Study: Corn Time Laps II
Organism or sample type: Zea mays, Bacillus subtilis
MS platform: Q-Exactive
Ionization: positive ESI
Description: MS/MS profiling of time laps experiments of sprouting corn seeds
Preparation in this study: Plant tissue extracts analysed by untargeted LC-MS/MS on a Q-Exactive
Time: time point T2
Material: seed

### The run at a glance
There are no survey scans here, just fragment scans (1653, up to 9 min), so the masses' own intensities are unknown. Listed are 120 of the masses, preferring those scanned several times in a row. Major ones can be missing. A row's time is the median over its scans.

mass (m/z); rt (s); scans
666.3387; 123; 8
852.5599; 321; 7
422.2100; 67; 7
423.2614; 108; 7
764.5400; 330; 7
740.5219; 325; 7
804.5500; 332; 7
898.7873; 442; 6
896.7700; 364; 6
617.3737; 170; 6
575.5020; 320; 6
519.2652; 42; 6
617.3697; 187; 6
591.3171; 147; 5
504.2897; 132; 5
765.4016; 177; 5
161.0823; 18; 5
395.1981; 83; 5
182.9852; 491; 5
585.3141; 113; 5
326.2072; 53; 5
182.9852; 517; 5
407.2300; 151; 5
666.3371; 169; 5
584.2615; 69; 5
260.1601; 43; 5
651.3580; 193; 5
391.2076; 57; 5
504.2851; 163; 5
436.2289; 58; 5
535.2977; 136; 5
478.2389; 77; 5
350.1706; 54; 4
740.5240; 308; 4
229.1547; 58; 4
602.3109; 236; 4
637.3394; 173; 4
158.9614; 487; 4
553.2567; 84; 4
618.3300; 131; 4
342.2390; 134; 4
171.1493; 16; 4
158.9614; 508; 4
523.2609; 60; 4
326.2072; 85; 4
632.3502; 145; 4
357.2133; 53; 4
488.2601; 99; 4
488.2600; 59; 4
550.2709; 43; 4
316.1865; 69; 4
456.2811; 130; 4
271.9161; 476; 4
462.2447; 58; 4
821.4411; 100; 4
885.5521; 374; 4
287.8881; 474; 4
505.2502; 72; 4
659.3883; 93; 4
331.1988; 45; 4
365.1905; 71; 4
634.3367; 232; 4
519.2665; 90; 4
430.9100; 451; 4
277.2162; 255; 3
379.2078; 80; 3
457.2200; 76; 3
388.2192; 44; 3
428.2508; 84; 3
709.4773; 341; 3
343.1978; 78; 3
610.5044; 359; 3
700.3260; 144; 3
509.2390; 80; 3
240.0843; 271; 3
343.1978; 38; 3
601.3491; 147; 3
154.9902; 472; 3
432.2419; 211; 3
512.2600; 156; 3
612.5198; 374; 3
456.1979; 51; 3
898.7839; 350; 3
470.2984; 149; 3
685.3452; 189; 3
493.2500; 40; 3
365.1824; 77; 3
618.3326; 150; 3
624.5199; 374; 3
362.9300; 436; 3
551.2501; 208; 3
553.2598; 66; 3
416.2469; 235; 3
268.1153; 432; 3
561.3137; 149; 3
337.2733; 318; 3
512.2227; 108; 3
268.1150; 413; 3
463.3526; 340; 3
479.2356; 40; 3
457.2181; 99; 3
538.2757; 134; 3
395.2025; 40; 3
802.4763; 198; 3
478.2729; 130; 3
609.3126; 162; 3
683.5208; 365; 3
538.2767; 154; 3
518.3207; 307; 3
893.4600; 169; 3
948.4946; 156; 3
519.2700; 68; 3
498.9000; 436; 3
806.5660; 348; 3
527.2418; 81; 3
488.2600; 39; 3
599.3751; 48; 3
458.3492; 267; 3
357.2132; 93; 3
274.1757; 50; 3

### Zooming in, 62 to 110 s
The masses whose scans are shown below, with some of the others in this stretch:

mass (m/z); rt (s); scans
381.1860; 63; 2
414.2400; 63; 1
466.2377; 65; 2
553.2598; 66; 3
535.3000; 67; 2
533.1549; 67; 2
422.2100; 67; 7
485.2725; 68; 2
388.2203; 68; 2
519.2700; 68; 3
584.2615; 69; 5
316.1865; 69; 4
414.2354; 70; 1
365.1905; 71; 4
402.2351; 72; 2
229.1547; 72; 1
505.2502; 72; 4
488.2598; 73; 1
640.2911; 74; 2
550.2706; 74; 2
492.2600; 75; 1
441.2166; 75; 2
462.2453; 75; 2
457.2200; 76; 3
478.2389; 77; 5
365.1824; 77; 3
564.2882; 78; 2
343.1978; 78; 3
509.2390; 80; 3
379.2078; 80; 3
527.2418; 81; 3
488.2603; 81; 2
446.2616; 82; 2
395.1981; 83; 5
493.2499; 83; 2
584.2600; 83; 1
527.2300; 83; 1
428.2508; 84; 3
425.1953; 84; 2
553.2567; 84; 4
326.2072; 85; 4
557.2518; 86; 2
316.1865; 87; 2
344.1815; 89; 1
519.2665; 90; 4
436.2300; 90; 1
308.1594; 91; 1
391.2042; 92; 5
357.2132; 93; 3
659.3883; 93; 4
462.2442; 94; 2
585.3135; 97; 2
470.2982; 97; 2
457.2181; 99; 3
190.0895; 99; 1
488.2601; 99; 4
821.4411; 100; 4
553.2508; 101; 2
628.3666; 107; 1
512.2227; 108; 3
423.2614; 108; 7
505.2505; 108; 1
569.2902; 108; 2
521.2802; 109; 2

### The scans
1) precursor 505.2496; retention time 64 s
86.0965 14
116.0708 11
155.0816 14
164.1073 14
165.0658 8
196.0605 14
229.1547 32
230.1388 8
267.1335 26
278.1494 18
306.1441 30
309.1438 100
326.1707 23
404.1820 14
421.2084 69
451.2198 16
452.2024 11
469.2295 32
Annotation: Precursor loses 2 H2O to 469.2295, 3 H2O to 451.2198. Ion formula probably C21H37N4O10+.

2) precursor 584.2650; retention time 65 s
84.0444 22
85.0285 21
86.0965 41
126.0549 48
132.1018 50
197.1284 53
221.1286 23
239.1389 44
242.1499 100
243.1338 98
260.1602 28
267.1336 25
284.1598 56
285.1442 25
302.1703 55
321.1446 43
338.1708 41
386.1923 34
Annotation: Precursor loses C12H20O10 to 260.1602. Low-mass fragments fit 86.0965 C5H12N+, 85.0285 C4H5O2+, 84.0444 C4H6NO+. Formula candidates: C23H42N3O14+, score 0.13. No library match.

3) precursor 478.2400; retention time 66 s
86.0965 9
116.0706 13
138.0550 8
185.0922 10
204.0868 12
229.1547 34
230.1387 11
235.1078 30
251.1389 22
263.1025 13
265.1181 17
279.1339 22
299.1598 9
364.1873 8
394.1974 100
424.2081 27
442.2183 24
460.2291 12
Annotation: Precursor loses H2O to 460.2291, 2 H2O to 442.2183, 3 H2O to 424.2081. Ion formula probably C20H36N3O10+.
Structure candidates for C20H35N3O10 [M+H]+, most likely first:
  CC(C)CC(NC(=O)C1CCCN1C(=O)C(CO)NCC(=O)C(O)C(O)C(O)CO)C(=O)O (in silico) 6%
  CCC(C)C(NC(=O)C1CCCN1C(=O)C(CO)NCC(=O)C(O)C(O)C(O)CO)C(=O)O (in silico) 4%
  not listed 90%

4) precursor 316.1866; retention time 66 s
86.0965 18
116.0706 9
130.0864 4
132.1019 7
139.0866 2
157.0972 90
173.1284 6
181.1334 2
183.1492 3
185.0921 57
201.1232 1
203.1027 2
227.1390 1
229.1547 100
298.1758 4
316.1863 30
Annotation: Assigned product ions: 229.1547 C11H21N2O3+, 185.0921 C8H13N2O3+, 157.0972 C7H13N2O2+. Ion C14H26N3O5+, likely [M+H]+ of C14H25N3O5; structure open.

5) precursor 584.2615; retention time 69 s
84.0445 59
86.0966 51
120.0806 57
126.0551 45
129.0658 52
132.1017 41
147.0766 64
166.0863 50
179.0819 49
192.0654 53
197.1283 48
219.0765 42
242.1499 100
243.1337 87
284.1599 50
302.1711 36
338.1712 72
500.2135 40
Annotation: Low-mass fragments fit 129.0658 C5H9N2O2+, 126.0551 C6H8NO2+, 120.0806 C8H10N+, 86.0966 C5H12N+, 84.0445 C4H6NO+. Formula: undetermined. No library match.

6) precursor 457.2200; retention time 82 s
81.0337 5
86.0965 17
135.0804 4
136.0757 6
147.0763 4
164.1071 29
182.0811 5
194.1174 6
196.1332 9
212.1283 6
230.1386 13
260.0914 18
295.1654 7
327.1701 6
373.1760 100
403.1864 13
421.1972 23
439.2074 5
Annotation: Ion C21H33N2O9+, likely [M+H]+ of C21H32N2O9; structure open. Class: Carboxylic acids and derivatives.

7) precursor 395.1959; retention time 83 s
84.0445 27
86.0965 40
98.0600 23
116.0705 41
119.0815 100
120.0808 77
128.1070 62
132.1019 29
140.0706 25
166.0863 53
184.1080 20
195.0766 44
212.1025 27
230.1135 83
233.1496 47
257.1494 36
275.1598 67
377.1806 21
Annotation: Low-mass fragments fit 120.0808 C8H10N+, 119.0815 C4H11N2O2+, 116.0705 C5H10NO2+, 86.0965 C5H12N+, 84.0445 C4H6NO+. Formula candidates: C15H31N4O6S+, score 0.21. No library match.

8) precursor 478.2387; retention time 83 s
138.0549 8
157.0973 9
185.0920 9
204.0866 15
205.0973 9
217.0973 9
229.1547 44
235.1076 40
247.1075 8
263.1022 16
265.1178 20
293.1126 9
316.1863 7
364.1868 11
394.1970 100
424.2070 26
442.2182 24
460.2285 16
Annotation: Precursor loses H2O to 460.2285, 2 H2O to 442.2182, 3 H2O to 424.2070. Ion formula probably C20H36N3O10+.
Structure candidates for C20H35N3O10 [M+H]+, most likely first:
  CC(C)CC(NC(=O)C1CCCN1C(=O)C(CO)NCC(=O)C(O)C(O)C(O)CO)C(=O)O (in silico) 6%
  CCC(C)C(NC(=O)C1CCCN1C(=O)C(CO)NCC(=O)C(O)C(O)C(O)CO)C(=O)O (in silico) 4%
  not listed 90%

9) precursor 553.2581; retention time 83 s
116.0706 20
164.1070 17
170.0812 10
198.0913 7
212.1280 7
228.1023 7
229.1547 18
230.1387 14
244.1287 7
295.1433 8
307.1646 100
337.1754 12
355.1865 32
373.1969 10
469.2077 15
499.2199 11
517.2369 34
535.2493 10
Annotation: Precursor loses 2 H2O to 517.2369, C12H20O10 to 229.1547. Low-mass fragments fit 116.0706 C5H10NO2+. Formula candidates: C27H41N2O8S+, score 0.13. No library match.

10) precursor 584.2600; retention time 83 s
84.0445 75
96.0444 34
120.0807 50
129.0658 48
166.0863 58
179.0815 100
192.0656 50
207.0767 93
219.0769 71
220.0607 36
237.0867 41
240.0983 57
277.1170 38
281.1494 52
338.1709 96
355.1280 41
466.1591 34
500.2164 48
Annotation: Low-mass fragments fit 129.0658 C5H9N2O2+, 120.0807 C8H10N+, 84.0445 C4H6NO+. Formula: undetermined. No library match.

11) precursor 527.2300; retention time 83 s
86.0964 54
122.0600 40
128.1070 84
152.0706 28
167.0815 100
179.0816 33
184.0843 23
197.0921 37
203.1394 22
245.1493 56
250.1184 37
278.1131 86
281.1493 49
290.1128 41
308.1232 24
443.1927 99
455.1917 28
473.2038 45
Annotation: Low-mass fragments fit 86.0964 C5H12N+. Formula: undetermined. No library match.

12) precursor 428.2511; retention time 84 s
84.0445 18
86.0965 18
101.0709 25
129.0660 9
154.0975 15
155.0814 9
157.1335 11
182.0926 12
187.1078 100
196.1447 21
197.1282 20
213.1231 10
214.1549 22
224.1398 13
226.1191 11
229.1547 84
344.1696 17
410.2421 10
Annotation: Precursor loses H2O to 410.2421. Assigned product ions: 229.1547 C11H21N2O3+, 187.1078 C8H15N2O3+. Ion formula probably C19H34N5O6+.

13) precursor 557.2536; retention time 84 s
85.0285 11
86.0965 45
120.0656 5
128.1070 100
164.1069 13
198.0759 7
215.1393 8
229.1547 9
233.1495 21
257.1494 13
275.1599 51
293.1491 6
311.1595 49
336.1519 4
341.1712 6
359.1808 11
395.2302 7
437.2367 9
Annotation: Precursor loses C12H20O10 to 233.1495. Low-mass fragments fit 86.0965 C5H12N+, 85.0285 C4H5O2+. Formula: undetermined. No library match.

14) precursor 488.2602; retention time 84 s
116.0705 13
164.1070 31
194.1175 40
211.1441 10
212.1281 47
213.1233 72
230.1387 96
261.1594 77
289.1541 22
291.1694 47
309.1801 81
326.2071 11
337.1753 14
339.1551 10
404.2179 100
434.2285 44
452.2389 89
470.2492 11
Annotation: Precursor loses H2O to 470.2492, 2 H2O to 452.2389, 3 H2O to 434.2285, C6H10O5 to 326.2071. Ion C22H38N3O9+, likely [M+H]+ of C22H37N3O9; structure open.
Structure candidates for C22H37N3O9 [M+H]+, most likely first:
  CC(C)CC(NCC(=O)C(O)C(O)C(O)CO)C(=O)N1CCCC1C(=O)N1CCCC1C(=O)O (in silico) 9%
  CCC(C)C(NCC(=O)C(O)C(O)C(O)CO)C(=O)N1CCCC1C(=O)N1CCCC1C(=O)O (in silico) 5%
  not listed 86%

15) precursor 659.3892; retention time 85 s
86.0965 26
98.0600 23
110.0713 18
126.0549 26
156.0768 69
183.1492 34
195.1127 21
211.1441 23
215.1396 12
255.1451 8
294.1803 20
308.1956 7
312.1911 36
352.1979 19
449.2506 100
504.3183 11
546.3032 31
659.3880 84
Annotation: Fragments: 449.2506 C21H33N6O5+, 156.0768 C6H10N3O2+. Ion C32H51N8O7+, likely [M+H]+ of C32H50N8O7; structure open.
Structure candidates for C32H50N8O7 [M+H]+, most likely first:
  CC(C)CC(N)C(=O)N1CCCC1C(=O)N1CCCC1C(=O)N1CCCC1C(=O)NC(C(=O)NC(Cc1cnc[nH]1)C(=O)O)C(C)C (in silico) 8%
  CCC(C)C(N)C(=O)N1CCCC1C(=O)N1CCCC1C(=O)N1CCCC1C(=O)NC(C(=O)NC(Cc1cnc[nH]1)C(=O)O)C(C)C (in silico) 4%
  not listed 88%

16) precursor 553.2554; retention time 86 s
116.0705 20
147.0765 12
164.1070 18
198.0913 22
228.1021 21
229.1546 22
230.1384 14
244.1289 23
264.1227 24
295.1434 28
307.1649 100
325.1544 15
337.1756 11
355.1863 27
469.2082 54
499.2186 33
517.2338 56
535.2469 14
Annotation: Precursor loses H2O to 535.2469, 2 H2O to 517.2338. Low-mass fragments fit 147.0765 C5H11N2O3+, 116.0705 C5H10NO2+. Formula candidates: C31H33N6O4+, score 0.12; C30H37N2O8+, score 0.10. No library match.

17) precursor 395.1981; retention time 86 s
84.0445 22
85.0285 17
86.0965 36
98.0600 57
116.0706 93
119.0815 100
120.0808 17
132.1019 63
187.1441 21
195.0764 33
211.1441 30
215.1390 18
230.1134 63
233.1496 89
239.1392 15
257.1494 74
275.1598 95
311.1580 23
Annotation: Low-mass fragments fit 119.0815 C4H11N2O2+, 116.0706 C5H10NO2+, 86.0965 C5H12N+, 85.0285 C4H5O2+, 84.0445 C4H6NO+. Formula: undetermined. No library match.

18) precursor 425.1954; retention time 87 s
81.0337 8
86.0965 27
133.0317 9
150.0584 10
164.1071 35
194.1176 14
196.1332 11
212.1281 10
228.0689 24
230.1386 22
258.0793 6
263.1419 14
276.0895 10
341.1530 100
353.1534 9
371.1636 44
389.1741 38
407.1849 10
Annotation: Precursor loses H2O to 407.1849, 2 H2O to 389.1741, 3 H2O to 371.1636, C6H10O5 to 263.1419. Ion formula probably C17H33N2O8S+.

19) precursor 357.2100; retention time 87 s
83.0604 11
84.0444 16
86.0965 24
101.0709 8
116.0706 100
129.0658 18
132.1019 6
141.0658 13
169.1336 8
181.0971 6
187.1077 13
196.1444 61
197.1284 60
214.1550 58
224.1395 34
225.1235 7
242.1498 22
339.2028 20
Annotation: Ion C16H29N4O5+, likely [M+H]+ of C16H28N4O5; structure open.

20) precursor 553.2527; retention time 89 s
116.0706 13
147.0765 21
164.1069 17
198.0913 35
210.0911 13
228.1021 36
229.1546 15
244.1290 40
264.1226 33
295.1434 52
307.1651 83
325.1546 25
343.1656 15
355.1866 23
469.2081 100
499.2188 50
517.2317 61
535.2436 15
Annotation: Precursor loses H2O to 535.2436, 2 H2O to 517.2317. Low-mass fragments fit 147.0765 C5H11N2O3+, 116.0706 C5H10NO2+. Formula candidates: C30H37N2O8+, score 0.16; C28H38N2NaO8+, score 0.08. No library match.

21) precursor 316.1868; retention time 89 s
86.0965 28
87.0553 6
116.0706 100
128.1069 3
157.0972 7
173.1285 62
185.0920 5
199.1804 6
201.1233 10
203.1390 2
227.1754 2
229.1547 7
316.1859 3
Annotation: Peaks explained: 229.1547 C11H21N2O3+, 201.1233 C9H17N2O3+, 173.1285 C8H17N2O2+, 157.0972 C7H13N2O2+, 116.0706 C5H10NO2+, 86.0965 C5H12N+. Ion C14H26N3O5+, likely [M+H]+ of C14H25N3O5; structure open. Class: Carboxylic acids and derivatives.
Structure candidates for C14H25N3O5 [M+H]+, most likely first:
  Ser-Ile-Pro, CCC(C)C(NC(=O)C(N)CO)C(=O)N1CCCC1C(=O)O 22%
  Ser-Leu-Pro, CC(C)CC(NC(=O)C(N)CO)C(=O)N1CCCC1C(=O)O 17%
  not listed 61%

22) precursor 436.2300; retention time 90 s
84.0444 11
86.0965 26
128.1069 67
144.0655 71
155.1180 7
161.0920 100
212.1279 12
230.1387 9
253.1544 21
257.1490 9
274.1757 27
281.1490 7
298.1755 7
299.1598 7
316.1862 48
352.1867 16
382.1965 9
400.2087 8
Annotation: Ion formula probably C18H34N3O9+.

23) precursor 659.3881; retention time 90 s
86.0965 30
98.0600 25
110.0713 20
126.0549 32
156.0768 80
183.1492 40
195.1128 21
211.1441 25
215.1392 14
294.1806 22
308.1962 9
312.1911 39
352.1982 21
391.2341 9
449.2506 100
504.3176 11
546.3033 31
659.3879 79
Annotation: Ion C32H51N8O7+, likely [M+H]+ of C32H50N8O7; structure open.
Structure candidates for C32H50N8O7 [M+H]+, most likely first:
  CC(C)CC(N)C(=O)N1CCCC1C(=O)N1CCCC1C(=O)N1CCCC1C(=O)NC(C(=O)NC(Cc1cnc[nH]1)C(=O)O)C(C)C (in silico) 8%
  CCC(C)C(N)C(=O)N1CCCC1C(=O)N1CCCC1C(=O)N1CCCC1C(=O)NC(C(=O)NC(Cc1cnc[nH]1)C(=O)O)C(C)C (in silico) 4%
  not listed 88%

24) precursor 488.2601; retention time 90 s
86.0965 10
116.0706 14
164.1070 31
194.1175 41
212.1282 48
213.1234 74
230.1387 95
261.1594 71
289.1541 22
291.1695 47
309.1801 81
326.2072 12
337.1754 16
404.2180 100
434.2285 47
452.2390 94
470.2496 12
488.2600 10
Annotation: Precursor loses H2O to 470.2496, 2 H2O to 452.2390, 3 H2O to 434.2285, C6H10O5 to 326.2072. Fragment formulas: 404.2180 C21H30N3O5+, 230.1387 C11H20NO4+. Ion C22H38N3O9+, likely [M+H]+ of C22H37N3O9; structure open.
Structure candidates for C22H37N3O9 [M+H]+, most likely first:
  CC(C)CC(NCC(=O)C(O)C(O)C(O)CO)C(=O)N1CCCC1C(=O)N1CCCC1C(=O)O (in silico) 9%
  CCC(C)C(NCC(=O)C(O)C(O)C(O)CO)C(=O)N1CCCC1C(=O)N1CCCC1C(=O)O (in silico) 5%
  not listed 86%

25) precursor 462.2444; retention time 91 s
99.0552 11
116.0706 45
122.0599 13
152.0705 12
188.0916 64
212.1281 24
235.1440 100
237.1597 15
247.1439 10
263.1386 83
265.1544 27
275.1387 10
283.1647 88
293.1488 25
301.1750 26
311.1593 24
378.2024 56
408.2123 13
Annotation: Precursor loses 3 H2O to 408.2123. Ion C20H36N3O9+, likely [M+H]+ of C20H35N3O9; structure open.
Structure candidates for C20H35N3O9 [M+H]+, most likely first:
  CC(C)CC(NC(=O)C(C)NCC(=O)C(O)C(O)C(O)CO)C(=O)N1CCCC1C(=O)O (in silico) 7%
  CCC(C)C(NC(=O)C(C)NCC(=O)C(O)C(O)C(O)CO)C(=O)N1CCCC1C(=O)O (in silico) 5%
  not listed 88%

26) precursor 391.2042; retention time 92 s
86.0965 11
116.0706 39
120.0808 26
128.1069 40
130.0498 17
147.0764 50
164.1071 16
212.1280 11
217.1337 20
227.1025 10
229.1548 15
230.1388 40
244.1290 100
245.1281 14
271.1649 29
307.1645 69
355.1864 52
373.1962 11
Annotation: Low-mass fragments fit 147.0764 C5H11N2O3+, 130.0498 C5H8NO3+, 120.0808 C8H10N+, 116.0706 C5H10NO2+, 86.0965 C5H12N+. Formula: undetermined. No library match.

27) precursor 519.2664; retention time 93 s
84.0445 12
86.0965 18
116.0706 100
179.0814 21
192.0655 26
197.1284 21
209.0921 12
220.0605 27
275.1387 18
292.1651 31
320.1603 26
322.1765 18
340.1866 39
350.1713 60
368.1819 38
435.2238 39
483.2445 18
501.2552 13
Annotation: Precursor loses H2O to 501.2552, 2 H2O to 483.2445. Ion formula probably C22H39N4O10+.
Structure candidates for C22H38N4O10 [M+H]+, most likely first:
  CC(C)CC(NC(=O)C(CCC(N)=O)NCC(=O)C(O)C(O)C(O)CO)C(=O)N1CCCC1C(=O)O (in silico) 12%
  not listed 88%

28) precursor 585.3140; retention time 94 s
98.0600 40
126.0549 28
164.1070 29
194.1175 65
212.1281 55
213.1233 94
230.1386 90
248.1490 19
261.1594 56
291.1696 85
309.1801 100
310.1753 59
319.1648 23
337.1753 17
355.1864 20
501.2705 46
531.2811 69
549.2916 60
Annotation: Precursor loses 2 H2O to 549.2916, 3 H2O to 531.2811. Assigned ions: 309.1801 C16H25N2O4+, 230.1386 C11H20NO4+, 213.1233 C10H17N2O3+. Ion C27H45N4O10+, likely [M+H]+ of C27H44N4O10; structure open.
Structure candidates for C27H44N4O10 [M+H]+, most likely first:
  CC(C)CC(NCC(=O)C(O)C(O)C(O)CO)C(=O)N1CCCC1C(=O)N1CCCC1C(=O)N1CCCC1C(=O)O (in silico) 11%
  CCC(C)C(NCC(=O)C(O)C(O)C(O)CO)C(=O)N1CCCC1C(=O)N1CCCC1C(=O)N1CCCC1C(=O)O (in silico) 3%
  not listed 86%

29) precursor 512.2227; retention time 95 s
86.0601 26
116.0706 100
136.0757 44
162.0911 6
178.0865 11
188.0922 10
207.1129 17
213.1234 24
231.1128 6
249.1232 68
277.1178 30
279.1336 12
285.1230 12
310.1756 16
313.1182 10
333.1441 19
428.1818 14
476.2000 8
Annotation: Ion formula probably C23H34N3O10+. This scan alone may not settle the call.

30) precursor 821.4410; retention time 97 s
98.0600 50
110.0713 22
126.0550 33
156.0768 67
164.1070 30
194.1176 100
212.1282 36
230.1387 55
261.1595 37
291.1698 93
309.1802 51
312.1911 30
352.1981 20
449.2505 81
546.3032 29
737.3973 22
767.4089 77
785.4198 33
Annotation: Precursor loses 2 H2O to 785.4198, 3 H2O to 767.4089. Formula: undetermined. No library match.

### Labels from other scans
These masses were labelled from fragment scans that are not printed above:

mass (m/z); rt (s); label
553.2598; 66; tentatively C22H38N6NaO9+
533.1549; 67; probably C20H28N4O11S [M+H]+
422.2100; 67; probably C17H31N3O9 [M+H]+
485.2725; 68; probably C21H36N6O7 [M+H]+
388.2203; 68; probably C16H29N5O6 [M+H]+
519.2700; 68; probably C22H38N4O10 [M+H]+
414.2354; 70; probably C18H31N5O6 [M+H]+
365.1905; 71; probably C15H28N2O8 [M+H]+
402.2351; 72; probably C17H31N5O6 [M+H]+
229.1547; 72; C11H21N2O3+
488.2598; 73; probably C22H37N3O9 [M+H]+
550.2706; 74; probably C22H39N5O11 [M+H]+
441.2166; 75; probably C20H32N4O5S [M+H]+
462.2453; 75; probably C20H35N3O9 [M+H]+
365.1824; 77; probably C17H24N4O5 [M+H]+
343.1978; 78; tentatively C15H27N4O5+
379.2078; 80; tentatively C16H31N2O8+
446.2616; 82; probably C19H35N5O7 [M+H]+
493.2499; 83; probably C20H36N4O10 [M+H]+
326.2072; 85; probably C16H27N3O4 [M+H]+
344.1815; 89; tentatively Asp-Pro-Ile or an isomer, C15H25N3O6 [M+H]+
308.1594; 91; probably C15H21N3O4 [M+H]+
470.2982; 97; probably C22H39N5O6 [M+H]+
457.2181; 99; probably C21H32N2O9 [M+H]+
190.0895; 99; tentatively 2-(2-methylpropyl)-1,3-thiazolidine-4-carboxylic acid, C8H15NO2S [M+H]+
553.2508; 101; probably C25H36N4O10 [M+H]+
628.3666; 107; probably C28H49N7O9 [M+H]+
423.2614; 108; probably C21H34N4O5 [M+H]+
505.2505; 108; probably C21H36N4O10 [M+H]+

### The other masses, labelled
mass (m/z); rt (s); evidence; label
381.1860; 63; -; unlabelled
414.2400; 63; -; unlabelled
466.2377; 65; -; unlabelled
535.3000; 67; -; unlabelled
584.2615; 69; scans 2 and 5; unlabelled
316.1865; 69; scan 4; probably C14H25N3O5 [M+H]+
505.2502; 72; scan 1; tentatively C21H37N4O10+
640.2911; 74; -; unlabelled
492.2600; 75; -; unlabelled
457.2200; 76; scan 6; probably C21H32N2O9 [M+H]+
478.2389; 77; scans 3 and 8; tentatively C20H36N3O10+
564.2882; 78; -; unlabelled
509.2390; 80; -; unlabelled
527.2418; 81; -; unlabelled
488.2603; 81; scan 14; probably C22H37N3O9 [M+H]+
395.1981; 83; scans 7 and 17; unlabelled
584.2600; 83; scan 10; unlabelled
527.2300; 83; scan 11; unlabelled
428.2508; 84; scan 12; tentatively C19H34N5O6+
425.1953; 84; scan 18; tentatively C17H33N2O8S+
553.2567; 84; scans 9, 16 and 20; unlabelled
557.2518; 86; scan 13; unlabelled
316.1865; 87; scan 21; probably C14H25N3O5 [M+H]+
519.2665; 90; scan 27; tentatively C22H39N4O10+
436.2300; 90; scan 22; tentatively C18H34N3O9+
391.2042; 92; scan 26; unlabelled
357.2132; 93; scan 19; probably C16H28N4O5 [M+H]+
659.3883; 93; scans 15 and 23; probably C32H50N8O7 [M+H]+
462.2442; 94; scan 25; probably C20H35N3O9 [M+H]+
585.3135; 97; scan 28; probably C27H44N4O10 [M+H]+
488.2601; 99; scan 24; probably C22H37N3O9 [M+H]+
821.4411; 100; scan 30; unlabelled
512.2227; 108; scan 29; tentatively C23H34N3O10+
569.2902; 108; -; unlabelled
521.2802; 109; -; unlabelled